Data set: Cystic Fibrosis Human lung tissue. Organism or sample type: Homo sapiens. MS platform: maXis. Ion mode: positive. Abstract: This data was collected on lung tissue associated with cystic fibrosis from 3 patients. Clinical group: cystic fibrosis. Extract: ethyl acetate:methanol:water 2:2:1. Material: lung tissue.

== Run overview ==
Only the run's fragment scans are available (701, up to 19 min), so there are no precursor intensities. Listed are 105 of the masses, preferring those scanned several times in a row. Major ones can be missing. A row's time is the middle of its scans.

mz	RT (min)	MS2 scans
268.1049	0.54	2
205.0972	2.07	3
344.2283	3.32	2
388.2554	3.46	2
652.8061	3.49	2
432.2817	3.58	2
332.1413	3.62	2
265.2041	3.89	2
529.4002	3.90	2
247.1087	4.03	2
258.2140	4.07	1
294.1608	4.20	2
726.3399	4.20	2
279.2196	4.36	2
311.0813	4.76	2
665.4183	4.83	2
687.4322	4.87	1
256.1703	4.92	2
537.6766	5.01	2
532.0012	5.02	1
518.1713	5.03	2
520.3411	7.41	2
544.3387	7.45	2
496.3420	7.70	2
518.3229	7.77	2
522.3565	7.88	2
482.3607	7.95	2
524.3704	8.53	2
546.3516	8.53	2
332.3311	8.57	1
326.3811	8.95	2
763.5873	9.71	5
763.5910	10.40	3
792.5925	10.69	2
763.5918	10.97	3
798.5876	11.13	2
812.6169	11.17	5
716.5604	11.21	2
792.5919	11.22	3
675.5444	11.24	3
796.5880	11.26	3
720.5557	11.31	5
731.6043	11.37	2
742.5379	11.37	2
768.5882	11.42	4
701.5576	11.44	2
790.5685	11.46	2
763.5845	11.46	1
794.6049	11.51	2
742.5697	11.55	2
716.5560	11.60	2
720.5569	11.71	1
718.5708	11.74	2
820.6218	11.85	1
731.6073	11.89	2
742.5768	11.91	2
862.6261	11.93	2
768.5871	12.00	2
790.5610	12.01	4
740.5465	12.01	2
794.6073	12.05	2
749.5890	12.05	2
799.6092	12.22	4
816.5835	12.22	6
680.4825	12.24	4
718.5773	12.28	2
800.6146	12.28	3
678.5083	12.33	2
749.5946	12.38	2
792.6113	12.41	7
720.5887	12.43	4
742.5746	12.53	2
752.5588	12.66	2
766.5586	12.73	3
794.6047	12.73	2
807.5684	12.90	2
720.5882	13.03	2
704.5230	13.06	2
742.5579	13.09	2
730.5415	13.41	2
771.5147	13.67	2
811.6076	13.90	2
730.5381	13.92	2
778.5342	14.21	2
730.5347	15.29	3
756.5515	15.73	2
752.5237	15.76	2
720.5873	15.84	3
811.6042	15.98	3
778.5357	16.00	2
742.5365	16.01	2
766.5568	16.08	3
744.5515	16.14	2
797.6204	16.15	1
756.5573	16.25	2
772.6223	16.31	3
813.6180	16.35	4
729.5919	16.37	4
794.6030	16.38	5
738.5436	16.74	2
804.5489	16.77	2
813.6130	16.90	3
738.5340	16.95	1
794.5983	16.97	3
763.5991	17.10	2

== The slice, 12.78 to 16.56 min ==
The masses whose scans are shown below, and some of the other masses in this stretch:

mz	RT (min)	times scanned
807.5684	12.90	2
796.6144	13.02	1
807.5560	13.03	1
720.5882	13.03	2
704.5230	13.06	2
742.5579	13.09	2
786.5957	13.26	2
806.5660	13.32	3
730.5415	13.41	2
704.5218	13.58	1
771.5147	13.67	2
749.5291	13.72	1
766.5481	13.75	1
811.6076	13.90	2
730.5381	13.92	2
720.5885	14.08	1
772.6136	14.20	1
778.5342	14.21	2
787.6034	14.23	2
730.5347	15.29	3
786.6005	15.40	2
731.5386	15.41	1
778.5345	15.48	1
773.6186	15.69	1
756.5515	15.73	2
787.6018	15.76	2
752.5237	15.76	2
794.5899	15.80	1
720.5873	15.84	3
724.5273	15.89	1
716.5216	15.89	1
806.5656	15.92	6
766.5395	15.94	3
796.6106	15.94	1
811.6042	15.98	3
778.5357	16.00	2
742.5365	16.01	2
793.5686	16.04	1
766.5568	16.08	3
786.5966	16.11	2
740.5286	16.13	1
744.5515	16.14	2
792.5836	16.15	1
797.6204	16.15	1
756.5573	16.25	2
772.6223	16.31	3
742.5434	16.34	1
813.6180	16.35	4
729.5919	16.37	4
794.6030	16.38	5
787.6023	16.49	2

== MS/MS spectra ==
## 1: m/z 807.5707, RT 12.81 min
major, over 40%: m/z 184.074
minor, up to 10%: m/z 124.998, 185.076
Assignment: Likely the lipid PC 38:6 (C46H80NO8P, [M+H]+). The selected precursor is its M+1 isotope peak. Estimated probability 0.78.

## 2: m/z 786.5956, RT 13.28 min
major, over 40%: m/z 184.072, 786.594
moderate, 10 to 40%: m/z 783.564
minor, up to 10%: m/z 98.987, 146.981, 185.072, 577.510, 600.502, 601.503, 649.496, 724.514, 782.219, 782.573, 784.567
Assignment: Tentative composition C44H85NO8P+. This scan alone may not settle the call. Estimated probability 0.83.

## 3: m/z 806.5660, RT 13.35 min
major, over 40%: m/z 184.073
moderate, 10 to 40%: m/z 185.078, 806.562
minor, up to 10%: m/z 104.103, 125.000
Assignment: Likely formula C46H80NO8P ([M+H]+, ion C46H81NO8P+). This scan alone may not settle the call. Estimated probability 0.83.

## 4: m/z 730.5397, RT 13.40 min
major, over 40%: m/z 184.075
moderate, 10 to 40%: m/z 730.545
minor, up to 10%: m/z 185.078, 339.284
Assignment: Likely formula C40H76NO8P ([M+H]+, ion C40H77NO8P+). Estimated probability 0.90.

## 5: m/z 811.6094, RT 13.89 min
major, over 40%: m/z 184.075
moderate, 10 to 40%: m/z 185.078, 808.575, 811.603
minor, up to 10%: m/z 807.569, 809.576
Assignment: A weak lead: PC 38:4, C46H84NO8P, [M+H]+. The selected precursor is its M+1 isotope peak. Estimated probability 0.61.

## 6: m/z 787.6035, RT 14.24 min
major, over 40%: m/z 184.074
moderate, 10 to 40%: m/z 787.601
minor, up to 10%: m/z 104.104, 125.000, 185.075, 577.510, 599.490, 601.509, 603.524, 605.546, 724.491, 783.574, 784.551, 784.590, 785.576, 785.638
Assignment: The ion is C44H85NO8P+. The selected precursor is its M+1 isotope peak. Estimated probability 0.92.

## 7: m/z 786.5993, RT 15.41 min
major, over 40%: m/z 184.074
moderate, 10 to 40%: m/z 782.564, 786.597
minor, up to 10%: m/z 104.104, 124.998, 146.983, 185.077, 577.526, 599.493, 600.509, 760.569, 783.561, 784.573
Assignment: The ion is C44H85NO8P+. This scan alone may not settle the call. Estimated probability 0.95.

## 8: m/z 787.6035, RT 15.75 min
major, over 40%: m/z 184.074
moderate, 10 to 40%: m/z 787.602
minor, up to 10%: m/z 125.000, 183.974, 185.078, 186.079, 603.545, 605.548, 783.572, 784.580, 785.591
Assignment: Tentative composition C44H85NO8P+. The selected precursor is its M+1 isotope peak. Estimated probability 0.85.

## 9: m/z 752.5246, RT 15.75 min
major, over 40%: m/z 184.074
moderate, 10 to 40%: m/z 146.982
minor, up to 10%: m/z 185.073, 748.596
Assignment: Likely formula C42H74NO8P ([M+H]+, ion C42H75NO8P+). Estimated probability 0.86.

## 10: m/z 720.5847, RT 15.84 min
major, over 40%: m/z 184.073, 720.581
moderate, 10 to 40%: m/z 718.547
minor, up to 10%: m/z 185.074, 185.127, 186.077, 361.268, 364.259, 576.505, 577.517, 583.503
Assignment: Likely the lipid PC O-32:0 (C40H82NO7P, [M+H]+). Estimated probability 0.78.
Peak formulas, by exact mass:
  364.259: C18H39NO4P+
  577.517: C37H69O4+

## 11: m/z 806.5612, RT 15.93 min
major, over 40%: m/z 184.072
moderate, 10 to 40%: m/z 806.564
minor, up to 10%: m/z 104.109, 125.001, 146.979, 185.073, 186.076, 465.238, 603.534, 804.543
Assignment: Likely the lipid PC 38:7 (C46H78NO8P, [M+H]+). The selected precursor is its M+2 isotope peak. Estimated probability 0.73.

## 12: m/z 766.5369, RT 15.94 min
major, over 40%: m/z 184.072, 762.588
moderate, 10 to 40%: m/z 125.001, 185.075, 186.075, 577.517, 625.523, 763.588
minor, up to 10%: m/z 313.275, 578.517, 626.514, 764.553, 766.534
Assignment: Tentative composition C43H77NO8P+. Estimated probability 0.82. Class: Glycerophospholipids.
Peak formulas, by exact mass:
  313.275: C19H37O3+
  577.517: C37H69O4+
  578.517: C36H68NO4+
  625.523: C41H69O4+
  766.534: C43H77NO8P+ (precursor)

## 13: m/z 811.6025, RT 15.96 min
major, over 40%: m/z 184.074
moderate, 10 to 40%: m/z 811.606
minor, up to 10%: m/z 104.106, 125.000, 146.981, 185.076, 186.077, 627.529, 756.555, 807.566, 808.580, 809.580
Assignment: Likely the lipid PC 38:4 (C46H84NO8P, [M+H]+). The selected precursor is its M+1 isotope peak. Estimated probability 0.83.

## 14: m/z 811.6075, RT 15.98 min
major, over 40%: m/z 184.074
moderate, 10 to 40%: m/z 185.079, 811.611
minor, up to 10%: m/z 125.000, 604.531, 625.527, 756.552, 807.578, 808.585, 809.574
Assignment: A weak lead: PC 38:4, C46H84NO8P, [M+H]+. The selected precursor is its M+1 isotope peak. Estimated probability 0.66.

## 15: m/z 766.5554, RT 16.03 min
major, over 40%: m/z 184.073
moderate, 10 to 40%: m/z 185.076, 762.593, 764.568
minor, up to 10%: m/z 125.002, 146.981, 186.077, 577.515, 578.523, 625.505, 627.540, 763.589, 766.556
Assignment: Tentative composition C40H81NO10P+. This scan alone may not settle the call. Estimated probability 0.66.
Peak formulas, by exact mass:
  578.523: C33H73NO4P+
  625.505: C37H69O7+
  766.556: C40H81NO10P+ (precursor)

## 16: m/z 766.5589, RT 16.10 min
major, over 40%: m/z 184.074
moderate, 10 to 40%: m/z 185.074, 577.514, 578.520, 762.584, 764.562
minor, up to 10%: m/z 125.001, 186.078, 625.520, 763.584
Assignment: Likely formula C40H80NO10P ([M+H]+, ion C40H81NO10P+). This scan alone may not settle the call. Estimated probability 0.82.
Peak formulas, by exact mass:
  625.520: C34H74O7P+

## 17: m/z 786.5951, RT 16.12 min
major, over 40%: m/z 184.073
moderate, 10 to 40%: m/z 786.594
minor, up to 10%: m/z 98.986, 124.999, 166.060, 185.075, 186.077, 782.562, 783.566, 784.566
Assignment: Tentative composition C44H85NO8P+. Estimated probability 0.87. Class: Glycerophospholipids. This scan alone may not settle the call.

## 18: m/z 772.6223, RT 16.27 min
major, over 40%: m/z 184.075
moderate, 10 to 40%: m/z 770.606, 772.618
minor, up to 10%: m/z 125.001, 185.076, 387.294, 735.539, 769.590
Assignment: Level 3: PC O-36:2 | C44H86NO7P | [M+H]+.

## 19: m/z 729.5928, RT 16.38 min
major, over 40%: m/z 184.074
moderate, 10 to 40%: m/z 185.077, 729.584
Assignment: [M+H]+ of SM 36:2;O2, C41H81N2O6P. This scan alone may not settle the call. Estimated probability 0.91.

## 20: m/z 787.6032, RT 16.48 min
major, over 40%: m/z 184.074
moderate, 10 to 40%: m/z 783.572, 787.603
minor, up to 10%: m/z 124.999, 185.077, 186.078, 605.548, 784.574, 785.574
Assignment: Tentative composition C44H85NO8P+. The selected precursor is its M+1 isotope peak. Estimated probability 0.89.

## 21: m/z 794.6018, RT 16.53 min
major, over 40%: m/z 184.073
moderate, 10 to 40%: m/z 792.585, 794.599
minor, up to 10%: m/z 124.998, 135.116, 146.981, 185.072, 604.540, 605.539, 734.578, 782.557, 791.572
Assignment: This mass peaks at the same time as that of scan 18, and together they fit one molecule, C44H86NO7P, as [M+H]+ there and [M+Na]+ here. From this scan alone: Tentative composition C46H85NO7P+. Estimated probability 0.63.
Peak formulas, by exact mass:
  135.116: C10H15+
  604.540: C35H75NO4P+
  794.599: C46H85NO7P+ (precursor)

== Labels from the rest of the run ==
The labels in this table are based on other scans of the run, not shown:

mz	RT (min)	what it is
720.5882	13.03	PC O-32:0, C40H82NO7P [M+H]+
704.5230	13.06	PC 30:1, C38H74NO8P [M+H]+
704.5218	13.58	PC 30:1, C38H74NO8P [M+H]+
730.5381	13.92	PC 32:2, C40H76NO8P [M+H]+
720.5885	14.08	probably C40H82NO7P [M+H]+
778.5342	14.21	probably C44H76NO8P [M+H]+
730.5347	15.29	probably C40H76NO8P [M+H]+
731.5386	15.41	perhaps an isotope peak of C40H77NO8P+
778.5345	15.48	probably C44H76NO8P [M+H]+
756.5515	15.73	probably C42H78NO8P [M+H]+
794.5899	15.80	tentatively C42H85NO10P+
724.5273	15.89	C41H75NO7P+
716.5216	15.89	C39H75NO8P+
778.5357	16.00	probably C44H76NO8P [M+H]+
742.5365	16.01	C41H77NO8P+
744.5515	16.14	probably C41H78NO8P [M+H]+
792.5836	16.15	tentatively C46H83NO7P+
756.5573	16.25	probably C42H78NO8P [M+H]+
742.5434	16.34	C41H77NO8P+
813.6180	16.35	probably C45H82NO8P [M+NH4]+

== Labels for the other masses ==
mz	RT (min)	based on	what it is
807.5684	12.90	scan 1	perhaps an isotope peak of C46H81NO8P+
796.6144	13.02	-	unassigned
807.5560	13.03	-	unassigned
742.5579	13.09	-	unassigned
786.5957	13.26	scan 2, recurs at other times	tentatively C44H85NO8P+ (perhaps background, or a peak's tail)
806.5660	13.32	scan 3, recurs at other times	probably C46H80NO8P [M+H]+ (perhaps background, or a peak's tail)
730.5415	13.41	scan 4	probably C40H76NO8P [M+H]+
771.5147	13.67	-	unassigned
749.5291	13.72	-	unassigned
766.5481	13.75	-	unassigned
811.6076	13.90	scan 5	perhaps an isotope peak of C46H85NO8P+
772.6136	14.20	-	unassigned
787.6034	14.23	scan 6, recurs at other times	perhaps an isotope peak of C44H85NO8P+ (perhaps background, or a peak's tail)
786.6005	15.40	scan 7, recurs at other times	probably C44H85NO8P+ (perhaps background, or a peak's tail)
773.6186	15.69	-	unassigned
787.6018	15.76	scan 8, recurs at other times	perhaps an isotope peak of C44H85NO8P+ (perhaps background, or a peak's tail)
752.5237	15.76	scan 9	probably C42H74NO8P [M+H]+
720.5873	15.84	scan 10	likely PC O-32:0, C40H82NO7P [M+H]+
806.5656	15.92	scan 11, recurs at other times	perhaps an isotope peak of C46H79NO8P+ (perhaps background, or a peak's tail)
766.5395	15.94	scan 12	tentatively C43H77NO8P+
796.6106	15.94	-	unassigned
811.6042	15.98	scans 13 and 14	perhaps an isotope peak of C46H85NO8P+
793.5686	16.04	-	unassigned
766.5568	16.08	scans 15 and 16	probably C40H80NO10P [M+H]+
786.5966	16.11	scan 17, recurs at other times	tentatively C44H85NO8P+ (perhaps background, or a peak's tail)
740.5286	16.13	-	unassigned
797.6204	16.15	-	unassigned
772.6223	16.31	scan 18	PC O-36:2, C44H86NO7P [M+H]+
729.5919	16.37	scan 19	likely SM 36:2;O2, C41H81N2O6P [M+H]+
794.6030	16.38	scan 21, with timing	tentatively C46H85NO7P+, though it may just be [M+Na]+ of the molecule that gives 772.6223 (PC O-36:2)
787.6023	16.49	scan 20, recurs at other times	perhaps an isotope peak of C44H85NO8P+ (perhaps background, or a peak's tail)